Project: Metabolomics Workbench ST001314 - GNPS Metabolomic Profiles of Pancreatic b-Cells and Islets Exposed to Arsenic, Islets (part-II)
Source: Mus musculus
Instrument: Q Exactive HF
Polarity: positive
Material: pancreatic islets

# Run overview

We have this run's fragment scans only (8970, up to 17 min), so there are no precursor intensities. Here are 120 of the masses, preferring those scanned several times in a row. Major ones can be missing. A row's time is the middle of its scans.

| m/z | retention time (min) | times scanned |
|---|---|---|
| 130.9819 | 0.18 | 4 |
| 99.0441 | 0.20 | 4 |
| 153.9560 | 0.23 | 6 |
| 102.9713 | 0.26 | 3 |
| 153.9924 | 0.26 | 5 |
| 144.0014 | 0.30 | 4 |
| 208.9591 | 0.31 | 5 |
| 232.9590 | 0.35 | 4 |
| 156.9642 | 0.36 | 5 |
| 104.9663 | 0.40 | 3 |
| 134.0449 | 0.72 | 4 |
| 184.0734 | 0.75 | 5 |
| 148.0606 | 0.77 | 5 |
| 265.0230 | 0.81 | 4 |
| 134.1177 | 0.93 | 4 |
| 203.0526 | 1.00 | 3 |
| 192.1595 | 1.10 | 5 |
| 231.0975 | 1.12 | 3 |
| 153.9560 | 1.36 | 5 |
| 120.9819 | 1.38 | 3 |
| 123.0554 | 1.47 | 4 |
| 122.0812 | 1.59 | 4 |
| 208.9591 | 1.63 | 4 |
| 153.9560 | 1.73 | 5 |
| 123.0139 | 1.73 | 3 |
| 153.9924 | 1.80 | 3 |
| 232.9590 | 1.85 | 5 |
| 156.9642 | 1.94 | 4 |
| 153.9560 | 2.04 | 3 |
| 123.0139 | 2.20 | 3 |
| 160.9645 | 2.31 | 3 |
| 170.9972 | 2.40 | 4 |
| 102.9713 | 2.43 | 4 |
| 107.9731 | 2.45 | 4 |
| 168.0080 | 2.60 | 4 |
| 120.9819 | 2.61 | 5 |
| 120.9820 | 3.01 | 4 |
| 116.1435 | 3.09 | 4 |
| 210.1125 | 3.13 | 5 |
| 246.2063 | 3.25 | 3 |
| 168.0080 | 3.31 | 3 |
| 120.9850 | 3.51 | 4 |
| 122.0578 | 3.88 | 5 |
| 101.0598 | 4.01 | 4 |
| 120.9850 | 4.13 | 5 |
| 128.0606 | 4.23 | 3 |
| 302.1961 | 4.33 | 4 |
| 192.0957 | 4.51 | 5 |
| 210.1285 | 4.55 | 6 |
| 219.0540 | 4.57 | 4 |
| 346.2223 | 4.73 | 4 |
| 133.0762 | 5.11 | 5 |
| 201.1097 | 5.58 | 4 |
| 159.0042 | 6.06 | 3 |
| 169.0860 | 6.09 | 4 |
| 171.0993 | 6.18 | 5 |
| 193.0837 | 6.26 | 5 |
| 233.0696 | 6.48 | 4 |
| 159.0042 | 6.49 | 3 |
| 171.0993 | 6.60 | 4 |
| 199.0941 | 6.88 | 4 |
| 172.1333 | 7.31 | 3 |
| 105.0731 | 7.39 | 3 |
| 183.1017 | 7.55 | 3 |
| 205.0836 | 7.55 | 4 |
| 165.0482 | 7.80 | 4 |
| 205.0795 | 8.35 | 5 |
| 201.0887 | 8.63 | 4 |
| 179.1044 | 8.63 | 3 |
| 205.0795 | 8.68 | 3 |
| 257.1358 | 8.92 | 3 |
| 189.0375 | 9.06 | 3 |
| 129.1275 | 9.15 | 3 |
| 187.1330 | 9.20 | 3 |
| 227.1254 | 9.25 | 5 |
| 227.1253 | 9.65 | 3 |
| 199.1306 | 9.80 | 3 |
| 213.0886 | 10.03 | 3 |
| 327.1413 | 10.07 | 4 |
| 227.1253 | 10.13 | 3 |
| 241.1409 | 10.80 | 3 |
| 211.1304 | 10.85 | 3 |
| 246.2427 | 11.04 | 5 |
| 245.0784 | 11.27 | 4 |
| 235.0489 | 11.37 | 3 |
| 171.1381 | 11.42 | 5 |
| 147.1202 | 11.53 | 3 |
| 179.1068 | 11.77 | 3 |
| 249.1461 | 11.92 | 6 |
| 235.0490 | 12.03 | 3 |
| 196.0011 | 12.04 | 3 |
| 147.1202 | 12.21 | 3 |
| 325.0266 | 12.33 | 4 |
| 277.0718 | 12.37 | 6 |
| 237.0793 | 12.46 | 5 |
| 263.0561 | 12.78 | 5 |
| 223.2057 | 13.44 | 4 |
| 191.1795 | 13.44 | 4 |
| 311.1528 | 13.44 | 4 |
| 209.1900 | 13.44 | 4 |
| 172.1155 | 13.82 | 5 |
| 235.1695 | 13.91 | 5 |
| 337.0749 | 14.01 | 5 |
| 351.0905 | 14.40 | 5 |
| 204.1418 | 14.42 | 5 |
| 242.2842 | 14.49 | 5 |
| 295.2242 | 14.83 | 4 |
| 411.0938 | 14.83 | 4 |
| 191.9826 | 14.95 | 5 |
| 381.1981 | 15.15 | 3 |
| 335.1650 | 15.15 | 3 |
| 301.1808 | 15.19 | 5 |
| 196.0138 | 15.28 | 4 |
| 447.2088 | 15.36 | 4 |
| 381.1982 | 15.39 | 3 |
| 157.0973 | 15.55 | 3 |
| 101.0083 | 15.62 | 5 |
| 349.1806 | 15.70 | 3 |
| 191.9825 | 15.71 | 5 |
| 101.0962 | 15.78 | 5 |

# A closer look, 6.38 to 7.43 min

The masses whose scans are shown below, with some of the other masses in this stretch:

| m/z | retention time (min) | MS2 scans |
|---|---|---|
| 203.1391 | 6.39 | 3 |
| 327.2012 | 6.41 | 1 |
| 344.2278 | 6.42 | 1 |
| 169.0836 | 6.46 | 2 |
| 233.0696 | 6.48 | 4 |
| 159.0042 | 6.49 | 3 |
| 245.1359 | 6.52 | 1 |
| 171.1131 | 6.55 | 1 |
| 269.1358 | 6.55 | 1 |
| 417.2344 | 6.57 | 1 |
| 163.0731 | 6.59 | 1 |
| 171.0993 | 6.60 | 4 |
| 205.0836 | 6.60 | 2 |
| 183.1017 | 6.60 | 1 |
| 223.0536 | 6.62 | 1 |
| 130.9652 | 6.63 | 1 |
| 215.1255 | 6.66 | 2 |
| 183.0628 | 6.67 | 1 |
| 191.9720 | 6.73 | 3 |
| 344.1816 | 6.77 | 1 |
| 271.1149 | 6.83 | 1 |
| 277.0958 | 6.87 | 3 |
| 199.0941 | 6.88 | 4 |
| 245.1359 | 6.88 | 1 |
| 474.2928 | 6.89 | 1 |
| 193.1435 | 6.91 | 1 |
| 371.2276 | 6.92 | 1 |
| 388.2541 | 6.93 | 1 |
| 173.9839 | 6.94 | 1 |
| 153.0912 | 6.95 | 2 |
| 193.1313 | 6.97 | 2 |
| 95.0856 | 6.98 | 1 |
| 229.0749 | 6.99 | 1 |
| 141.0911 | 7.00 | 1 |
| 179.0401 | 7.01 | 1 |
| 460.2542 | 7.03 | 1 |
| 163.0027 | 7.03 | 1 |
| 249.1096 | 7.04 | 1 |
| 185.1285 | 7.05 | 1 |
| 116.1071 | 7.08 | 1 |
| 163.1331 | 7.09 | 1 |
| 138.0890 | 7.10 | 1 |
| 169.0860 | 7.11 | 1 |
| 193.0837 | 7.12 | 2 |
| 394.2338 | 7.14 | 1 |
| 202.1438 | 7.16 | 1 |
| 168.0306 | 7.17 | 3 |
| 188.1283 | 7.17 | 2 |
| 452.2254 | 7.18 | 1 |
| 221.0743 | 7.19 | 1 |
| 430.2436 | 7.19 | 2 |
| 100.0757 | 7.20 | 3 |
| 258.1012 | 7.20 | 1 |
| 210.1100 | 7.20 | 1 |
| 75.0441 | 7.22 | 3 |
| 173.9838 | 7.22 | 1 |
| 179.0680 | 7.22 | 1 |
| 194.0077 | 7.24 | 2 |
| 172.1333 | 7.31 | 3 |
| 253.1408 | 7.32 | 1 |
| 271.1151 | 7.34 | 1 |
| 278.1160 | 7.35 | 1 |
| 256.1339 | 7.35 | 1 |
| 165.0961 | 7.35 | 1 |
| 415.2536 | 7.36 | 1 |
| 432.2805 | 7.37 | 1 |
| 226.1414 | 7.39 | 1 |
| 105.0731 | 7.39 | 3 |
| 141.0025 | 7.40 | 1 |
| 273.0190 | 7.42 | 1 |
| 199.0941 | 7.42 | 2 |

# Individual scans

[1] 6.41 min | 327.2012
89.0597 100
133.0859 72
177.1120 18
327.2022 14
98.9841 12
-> Composition C14H31O8+; not identified further. Estimated probability 1.00. Likely class: Organooxygen compounds.
Peak formulas, by exact mass:
  89.0597: C4H9O2+
  133.0859: C6H13O3+
  177.1120: C8H17O4+
  327.2022: precursor

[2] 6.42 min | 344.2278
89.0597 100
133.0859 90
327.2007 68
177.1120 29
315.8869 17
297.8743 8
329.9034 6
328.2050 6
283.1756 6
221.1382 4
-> C14H30O8, seen as [M+NH4]+; assigned to heptaethylene glycol, OCCOCCOCCOCCOCCOCCOCCO. Estimated probability 0.95. Likely class: Organooxygen compounds.
Peak formulas, by exact mass:
  89.0597: C4H9O2+ from *CCOCCO
  133.0859: C6H13O3+ from *CCOCCOCCO
  177.1120: C8H17O4+ from *CCOCCOCCOCCO
  283.1756: C12H27O7+ from *OCCOCCOCCOCCOCCOCCO
  327.2007: C14H31O8+ (loss of NH3)
Candidates for C14H30O8 [M+NH4]+, with the chance of each:
  0.95 heptaethylene glycol, OCCOCCOCCOCCOCCOCCOCCO
  0.05 other

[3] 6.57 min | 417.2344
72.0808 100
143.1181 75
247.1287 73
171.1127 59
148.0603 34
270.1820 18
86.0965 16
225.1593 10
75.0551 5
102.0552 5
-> Likely formula C18H32N4O7 ([M+H]+, ion C18H33N4O7+). Estimated probability 0.99. Likely class: Polypeptides.
Peak formulas, by exact mass:
  72.0808: C4H10N+
  75.0551: C2H7N2O+
  86.0965: C5H12N+
  102.0552: C4H8NO2+
  143.1181: C7H15N2O+
  148.0603: C5H10NO4+
  171.1127: C8H15N2O2+
  225.1593: C12H21N2O2+
  247.1287: C10H19N2O5+
  270.1820: C13H24N3O3+
Candidates for C18H32N4O7 [M+H]+, with the chance of each:
  0.10 CC(C)CC(NC(=O)CN)C(=O)NC(C(=O)NC(CCC(=O)O)C(=O)O)C(C)C (in silico)
  0.03 CCC(C)C(NC(=O)CN)C(=O)NC(C(=O)NC(CCC(=O)O)C(=O)O)C(C)C (in silico)
  0.87 other

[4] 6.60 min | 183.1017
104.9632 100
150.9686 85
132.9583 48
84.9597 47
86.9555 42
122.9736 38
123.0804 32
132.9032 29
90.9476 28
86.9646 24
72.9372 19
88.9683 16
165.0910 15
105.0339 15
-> Ion formula probably C10H15O3+. The call may need more than this one scan. Much of the strong signal is not assigned to this ion.

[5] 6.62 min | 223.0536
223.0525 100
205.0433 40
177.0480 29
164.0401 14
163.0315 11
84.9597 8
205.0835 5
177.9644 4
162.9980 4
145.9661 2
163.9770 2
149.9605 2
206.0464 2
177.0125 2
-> Likely formula C10H10N2O2S ([M+H]+, ion C10H11N2O2S+). Estimated probability 0.97.
Peak formulas, by exact mass:
  163.0315: C8H7N2S+ (loss of C2H4O2)
  164.0401: C8H8N2S+•
  177.0125: C8H5N2OS+ (loss of C2H6O)
  177.0480: C9H9N2S+ (loss of CH2O2)
  205.0433: C10H9N2OS+ (loss of H2O)
  223.0525: precursor
Candidates for C10H10N2O2S [M+H]+, with the chance of each:
  0.16 2-[(4-methyl-1H-benzimidazol-2-yl)sulfanyl]acetic acid, Cc1cccc2[nH]c(SCC(=O)O)nc12
  0.14 2-(1-methylbenzimidazol-2-yl)sulfanylacetic acid, Cn1c(SCC(=O)O)nc2ccccc21
  0.03 2-[(6-methyl-1H-benzimidazol-2-yl)sulfanyl]acetic acid, Cc1ccc2nc(SCC(=O)O)[nH]c2c1
  0.67 other

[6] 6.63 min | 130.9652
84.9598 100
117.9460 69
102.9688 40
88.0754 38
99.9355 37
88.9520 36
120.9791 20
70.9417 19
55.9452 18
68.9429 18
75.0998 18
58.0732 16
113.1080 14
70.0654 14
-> Reads as inorganic or metal-containing ion. Estimated probability 0.80.

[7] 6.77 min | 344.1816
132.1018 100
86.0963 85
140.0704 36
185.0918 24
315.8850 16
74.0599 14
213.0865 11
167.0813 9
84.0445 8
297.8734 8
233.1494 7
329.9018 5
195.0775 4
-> Composition C15H26N3O6+; not identified further. Estimated probability 1.00.
Peak formulas, by exact mass:
  74.0599: C3H8NO+
  84.0445: C4H6NO+
  86.0963: C5H12N+
  132.1018: C6H14NO2+
  140.0704: C7H10NO2+
  167.0813: C8H11N2O2+
  185.0918: C8H13N2O3+
  213.0865: C9H13N2O4+
  233.1494: C10H21N2O4+

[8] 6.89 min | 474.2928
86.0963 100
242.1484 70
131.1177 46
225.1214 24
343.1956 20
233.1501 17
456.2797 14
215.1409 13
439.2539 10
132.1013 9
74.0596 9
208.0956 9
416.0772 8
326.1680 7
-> Likely formula C21H39N5O7 ([M+H]+, ion C21H40N5O7+). Estimated probability 0.99.
Peak formulas, by exact mass:
  74.0596: C3H8NO+
  86.0963: C5H12N+
  131.1177: C6H15N2O+
  132.1013: C6H14NO2+
  215.1409: C13H17N3+•
  233.1501: C10H21N2O4+
  326.1680: C10H24N5O7+
  439.2539: C21H35N4O6+ (loss of H2O + NH3)

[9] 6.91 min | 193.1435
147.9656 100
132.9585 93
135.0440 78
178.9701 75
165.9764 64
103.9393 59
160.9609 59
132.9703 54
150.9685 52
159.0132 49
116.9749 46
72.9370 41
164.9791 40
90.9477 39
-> Ion formula probably C9H21O4+. The call may need more than this one scan. Much of the strong signal is not assigned to this ion.

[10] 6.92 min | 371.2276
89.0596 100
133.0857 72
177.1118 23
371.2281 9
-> Composition C16H35O9+; not identified further. Estimated probability 0.99. Likely class: Organooxygen compounds.
Peak formulas, by exact mass:
  89.0596: C4H9O2+
  133.0857: C6H13O3+
  177.1118: C8H17O4+
  371.2281: precursor

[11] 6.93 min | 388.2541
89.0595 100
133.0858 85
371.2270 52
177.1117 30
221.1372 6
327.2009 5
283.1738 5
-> C16H34O9, seen as [M+NH4]+; assigned to Octaethylene glycol, OCCOCCOCCOCCOCCOCCOCCOCCO. Estimated probability 0.92. Likely class: Organooxygen compounds.
Peak formulas, by exact mass:
  89.0595: C4H9O2+ from *CCOCCO
  133.0858: C6H13O3+ from *CCOCCOCCO
  177.1117: C8H17O4+ from *CCOCCOCCOCCO
  327.2009: C14H31O8+ from *OCCOCCOCCOCCOCCOCCOCCO
  371.2270: C16H35O9+ (loss of NH3)
Candidates for C16H34O9 [M+NH4]+, with the chance of each:
  0.92 Octaethylene glycol, OCCOCCOCCOCCOCCOCCOCCOCCO
  0.08 other

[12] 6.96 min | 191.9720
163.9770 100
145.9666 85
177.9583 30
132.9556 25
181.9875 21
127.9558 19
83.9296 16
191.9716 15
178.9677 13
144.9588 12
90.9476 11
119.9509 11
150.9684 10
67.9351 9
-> Reads as inorganic or metal-containing ion. Estimated probability 0.80.

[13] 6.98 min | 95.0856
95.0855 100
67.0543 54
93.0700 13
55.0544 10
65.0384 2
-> Composition C7H11+; not identified further. Estimated probability 1.00.
Peak formulas, by exact mass:
  55.0544: C4H7+ (loss of C3H4)
  65.0384: C5H5+ (loss of C2H6)
  67.0543: C5H7+ (loss of C2H4)
  95.0855: precursor

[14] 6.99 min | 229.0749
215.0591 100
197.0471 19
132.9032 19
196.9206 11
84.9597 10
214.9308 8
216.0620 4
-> Reads as metal adduct ion. Estimated probability 0.57.

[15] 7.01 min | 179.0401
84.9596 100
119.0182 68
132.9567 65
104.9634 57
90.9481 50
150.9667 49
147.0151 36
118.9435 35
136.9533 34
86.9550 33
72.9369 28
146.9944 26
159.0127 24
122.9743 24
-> Precursor loses C2H4O2 to 119.0182.

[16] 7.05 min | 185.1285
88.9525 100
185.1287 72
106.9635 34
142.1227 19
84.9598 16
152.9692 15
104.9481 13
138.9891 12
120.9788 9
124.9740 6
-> Ion formula probably C9H17N2O2+. The call may need more than this one scan. Much of the strong signal is not assigned to this ion.

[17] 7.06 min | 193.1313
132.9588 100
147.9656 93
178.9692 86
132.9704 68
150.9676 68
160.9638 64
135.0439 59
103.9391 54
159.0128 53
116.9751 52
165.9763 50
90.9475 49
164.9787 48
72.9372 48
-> Reads as inorganic or metal-containing ion. Estimated probability 0.80.

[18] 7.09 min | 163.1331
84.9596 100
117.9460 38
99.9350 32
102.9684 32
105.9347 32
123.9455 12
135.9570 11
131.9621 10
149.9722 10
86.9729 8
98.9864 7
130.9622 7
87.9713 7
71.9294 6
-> Reads as inorganic or metal-containing ion. Estimated probability 0.80.

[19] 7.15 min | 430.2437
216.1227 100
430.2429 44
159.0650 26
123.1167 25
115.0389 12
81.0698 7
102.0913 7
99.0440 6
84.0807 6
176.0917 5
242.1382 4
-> Composition C21H36NO8+; not identified further. Estimated probability 0.99. Likely class: Carboxylic acids and derivatives.
Peak formulas, by exact mass:
  81.0698: C6H9+
  84.0807: C5H10N+
  99.0440: C5H7O2+
  102.0913: C5H12NO+
  115.0389: C5H7O3+
  123.1167: C9H15+
  159.0650: C7H11O4+
  176.0917: C7H14NO4+
  216.1227: C10H18NO4+
  242.1382: C12H20NO4+
  430.2429: precursor

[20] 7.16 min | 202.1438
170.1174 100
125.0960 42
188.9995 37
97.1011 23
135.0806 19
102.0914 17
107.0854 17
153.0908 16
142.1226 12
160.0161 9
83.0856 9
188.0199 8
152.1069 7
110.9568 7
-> Composition C10H20NO3+; not identified further. Estimated probability 0.98.
Peak formulas, by exact mass:
  83.0856: C6H11+
  97.1011: C7H13+
  102.0914: C5H12NO+
  107.0854: C8H11+
  125.0960: C8H13O+ (loss of C2H7NO2)
  135.0806: C9H11O+
  142.1226: C8H16NO+ (loss of C2H4O2)
  152.1069: C9H14NO+
  153.0908: C9H13O2+
  170.1174: C9H16NO2+ (loss of CH4O)

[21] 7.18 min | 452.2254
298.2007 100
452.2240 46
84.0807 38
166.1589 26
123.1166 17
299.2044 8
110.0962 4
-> [M+Na]+ of C21H35NO8; best candidate, uncertain: COC(=O)CCC(=O)OCCN1C(C)(C)CC(OC(=O)CCC(=O)OC)CC1(C)C. Estimated probability 0.52.
Peak formulas, by exact mass:
  84.0807: C5H10N+
  110.0962: C7H12N+
  123.1166: C9H15+
  166.1589: C11H20N+
  298.2007: C16H28NO4+
  452.2240: precursor
Candidates for C21H35NO8 [M+Na]+, with the chance of each:
  0.52 COC(=O)CCC(=O)OCCN1C(C)(C)CC(OC(=O)CCC(=O)OC)CC1(C)C
  0.48 other

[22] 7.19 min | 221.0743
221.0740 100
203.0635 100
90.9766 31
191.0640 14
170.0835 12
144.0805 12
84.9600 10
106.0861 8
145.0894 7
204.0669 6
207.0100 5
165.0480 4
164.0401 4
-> Likely formula C11H12N2OS ([M+H]+, ion C11H13N2OS+). Estimated probability 0.93.
Peak formulas, by exact mass:
  144.0805: C10H10N+ (loss of CH3NOS)
  165.0480: C8H9N2S+ (loss of C3H4O)
  170.0835: C11H10N2+•
  191.0640: C10H11N2S+ (loss of CH2O)
  203.0635: C11H11N2S+ (loss of H2O)
  221.0740: precursor

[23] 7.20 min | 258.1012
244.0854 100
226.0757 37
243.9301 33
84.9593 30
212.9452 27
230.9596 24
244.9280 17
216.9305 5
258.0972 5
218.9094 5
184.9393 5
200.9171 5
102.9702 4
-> Reads as metal adduct ion. Estimated probability 0.58.

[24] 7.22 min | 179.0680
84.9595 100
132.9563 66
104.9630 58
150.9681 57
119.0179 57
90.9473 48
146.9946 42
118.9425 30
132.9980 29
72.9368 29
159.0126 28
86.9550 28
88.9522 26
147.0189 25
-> Unassigned.

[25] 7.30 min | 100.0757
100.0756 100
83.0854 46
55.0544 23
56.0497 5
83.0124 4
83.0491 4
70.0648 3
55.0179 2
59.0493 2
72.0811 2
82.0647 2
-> Composition C5H10NO+; not identified further.

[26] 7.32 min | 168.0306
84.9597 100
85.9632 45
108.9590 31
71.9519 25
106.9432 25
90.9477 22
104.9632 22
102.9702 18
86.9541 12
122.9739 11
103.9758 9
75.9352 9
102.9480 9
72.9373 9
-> Reads as inorganic or metal-containing ion. Estimated probability 0.80.

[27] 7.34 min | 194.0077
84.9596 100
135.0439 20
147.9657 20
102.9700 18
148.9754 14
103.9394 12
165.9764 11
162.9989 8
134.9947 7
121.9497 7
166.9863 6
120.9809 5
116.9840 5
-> Reads as inorganic or metal-containing ion. Estimated probability 0.80.

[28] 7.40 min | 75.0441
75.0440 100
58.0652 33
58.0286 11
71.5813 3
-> Likely formula C3H6O2 ([M+H]+, ion C3H7O2+).

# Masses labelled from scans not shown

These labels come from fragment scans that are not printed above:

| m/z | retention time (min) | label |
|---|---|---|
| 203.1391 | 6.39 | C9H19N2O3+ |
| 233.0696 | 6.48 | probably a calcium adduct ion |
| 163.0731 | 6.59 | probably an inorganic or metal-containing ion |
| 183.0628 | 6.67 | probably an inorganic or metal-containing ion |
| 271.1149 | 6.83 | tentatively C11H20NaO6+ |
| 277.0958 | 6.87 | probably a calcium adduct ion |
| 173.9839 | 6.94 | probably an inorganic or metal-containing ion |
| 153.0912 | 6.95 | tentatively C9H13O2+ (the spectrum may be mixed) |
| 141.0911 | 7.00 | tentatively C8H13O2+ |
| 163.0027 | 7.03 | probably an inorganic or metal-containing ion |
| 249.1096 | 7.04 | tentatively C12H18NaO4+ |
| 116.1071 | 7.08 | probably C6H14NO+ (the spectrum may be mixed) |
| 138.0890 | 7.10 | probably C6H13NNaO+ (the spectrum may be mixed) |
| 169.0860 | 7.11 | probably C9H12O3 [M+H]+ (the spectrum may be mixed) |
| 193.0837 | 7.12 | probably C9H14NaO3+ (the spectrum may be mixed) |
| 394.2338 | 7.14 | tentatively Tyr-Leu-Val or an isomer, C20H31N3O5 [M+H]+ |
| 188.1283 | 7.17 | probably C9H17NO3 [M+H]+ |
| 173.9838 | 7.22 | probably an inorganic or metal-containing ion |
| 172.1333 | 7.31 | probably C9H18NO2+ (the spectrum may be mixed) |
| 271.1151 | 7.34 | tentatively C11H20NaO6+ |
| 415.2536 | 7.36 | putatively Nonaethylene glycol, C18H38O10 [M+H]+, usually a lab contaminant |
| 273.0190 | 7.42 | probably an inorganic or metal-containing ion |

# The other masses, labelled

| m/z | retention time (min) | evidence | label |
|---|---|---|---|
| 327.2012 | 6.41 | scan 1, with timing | probably [M+H]+ of the molecule that gives 344.2278 (heptaethylene glycol), usually a lab contaminant |
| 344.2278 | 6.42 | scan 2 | heptaethylene glycol, C14H30O8 [M+NH4]+, usually a lab contaminant |
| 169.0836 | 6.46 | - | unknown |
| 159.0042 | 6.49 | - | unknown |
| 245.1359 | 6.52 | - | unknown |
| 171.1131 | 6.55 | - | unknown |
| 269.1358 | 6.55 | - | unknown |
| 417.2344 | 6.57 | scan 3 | probably C18H32N4O7 [M+H]+ |
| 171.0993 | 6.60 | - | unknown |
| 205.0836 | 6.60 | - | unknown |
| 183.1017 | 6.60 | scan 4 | tentatively C10H15O3+ (the spectrum may be mixed) |
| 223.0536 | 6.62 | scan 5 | probably C10H10N2O2S [M+H]+ |
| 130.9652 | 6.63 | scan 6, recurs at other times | probably an inorganic or metal-containing ion (perhaps background, or a peak's tail) |
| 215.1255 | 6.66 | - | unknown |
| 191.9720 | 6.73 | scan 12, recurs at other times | probably an inorganic or metal-containing ion (perhaps background, or a peak's tail) |
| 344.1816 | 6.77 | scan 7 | C15H26N3O6+ |
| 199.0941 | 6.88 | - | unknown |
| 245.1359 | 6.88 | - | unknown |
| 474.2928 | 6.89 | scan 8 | probably C21H39N5O7 [M+H]+ |
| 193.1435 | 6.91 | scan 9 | tentatively C9H21O4+ (the spectrum may be mixed) |
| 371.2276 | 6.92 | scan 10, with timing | probably [M+H]+ of the molecule that gives 388.2541 (Octaethylene glycol), usually a lab contaminant |
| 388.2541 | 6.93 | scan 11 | Octaethylene glycol, C16H34O9 [M+NH4]+, usually a lab contaminant |
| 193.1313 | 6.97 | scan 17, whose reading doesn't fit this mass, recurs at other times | unknown (perhaps background, or a peak's tail) |
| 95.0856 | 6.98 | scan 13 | C7H11+ |
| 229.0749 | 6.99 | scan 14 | probably a metal adduct ion |
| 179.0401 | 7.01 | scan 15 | unknown |
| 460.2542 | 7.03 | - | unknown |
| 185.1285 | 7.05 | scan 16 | tentatively C9H17N2O2+ (the spectrum may be mixed) |
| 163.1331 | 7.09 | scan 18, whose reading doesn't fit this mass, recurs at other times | unknown (perhaps background, or a peak's tail) |
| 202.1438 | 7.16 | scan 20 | C10H20NO3+ |
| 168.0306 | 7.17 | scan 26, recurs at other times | probably an inorganic or metal-containing ion (perhaps background, or a peak's tail) |
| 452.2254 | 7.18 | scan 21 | tentatively COC(=O)CCC(=O)OCCN1C(C)(C)CC(OC(=O)CCC(=O)OC)CC1(C)C, C21H35NO8 [M+Na]+, usually a lab contaminant |
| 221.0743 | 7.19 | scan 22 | probably C11H12N2OS [M+H]+ |
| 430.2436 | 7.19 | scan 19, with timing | probably [M+H]+ of the molecule that gives 452.2254 (C21H35NO8), usually a lab contaminant |
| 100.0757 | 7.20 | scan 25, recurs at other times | probably C5H10NO+ (perhaps background, or a peak's tail) |
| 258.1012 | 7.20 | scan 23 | probably a metal adduct ion |
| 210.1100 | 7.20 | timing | probably [M+Na]+ of the molecule that gives 188.1283 (C9H17NO3) |
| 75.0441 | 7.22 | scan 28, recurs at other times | probably C3H6O2 [M+H]+ (perhaps background, or a peak's tail) |
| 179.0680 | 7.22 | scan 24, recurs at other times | unknown (perhaps background, or a peak's tail) |
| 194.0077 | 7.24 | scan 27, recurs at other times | probably an inorganic or metal-containing ion (perhaps background, or a peak's tail) |
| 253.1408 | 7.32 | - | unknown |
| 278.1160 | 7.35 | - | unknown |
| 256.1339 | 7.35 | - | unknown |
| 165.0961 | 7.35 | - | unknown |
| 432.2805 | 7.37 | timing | probably [M+NH4]+ of the molecule that gives 415.2536 (putatively Nonaethylene glycol), usually a lab contaminant |
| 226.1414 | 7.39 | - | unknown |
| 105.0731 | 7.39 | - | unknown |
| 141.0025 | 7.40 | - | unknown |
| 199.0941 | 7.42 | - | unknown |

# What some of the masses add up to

- At 6.42 min, 2 masses probably come from one molecule, heptaethylene glycol (C14H30O8), usually a lab contaminant: 344.2278 [M+NH4]+ and 327.2012 [M+H]+.
- At 6.93 min, 2 masses probably come from one molecule, Octaethylene glycol (C16H34O9), usually a lab contaminant: 388.2541 [M+NH4]+ and 371.2276 [M+H]+.
- At 7.17 min, 2 masses probably come from one molecule, C9H17NO3: 188.1283 [M+H]+ and 210.1100 [M+Na]+.
- At 7.18 min, 2 masses probably come from one molecule, tentatively COC(=O)CCC(=O)OCCN1C(C)(C)CC(OC(=O)CCC(=O)OC)CC1(C)C (C21H35NO8), usually a lab contaminant: 452.2254 [M+Na]+ and 430.2436 [M+H]+.
- At 7.36 min, 2 masses probably come from one molecule, putatively Nonaethylene glycol (C18H38O10), usually a lab contaminant: 415.2536 [M+H]+ and 432.2805 [M+NH4]+.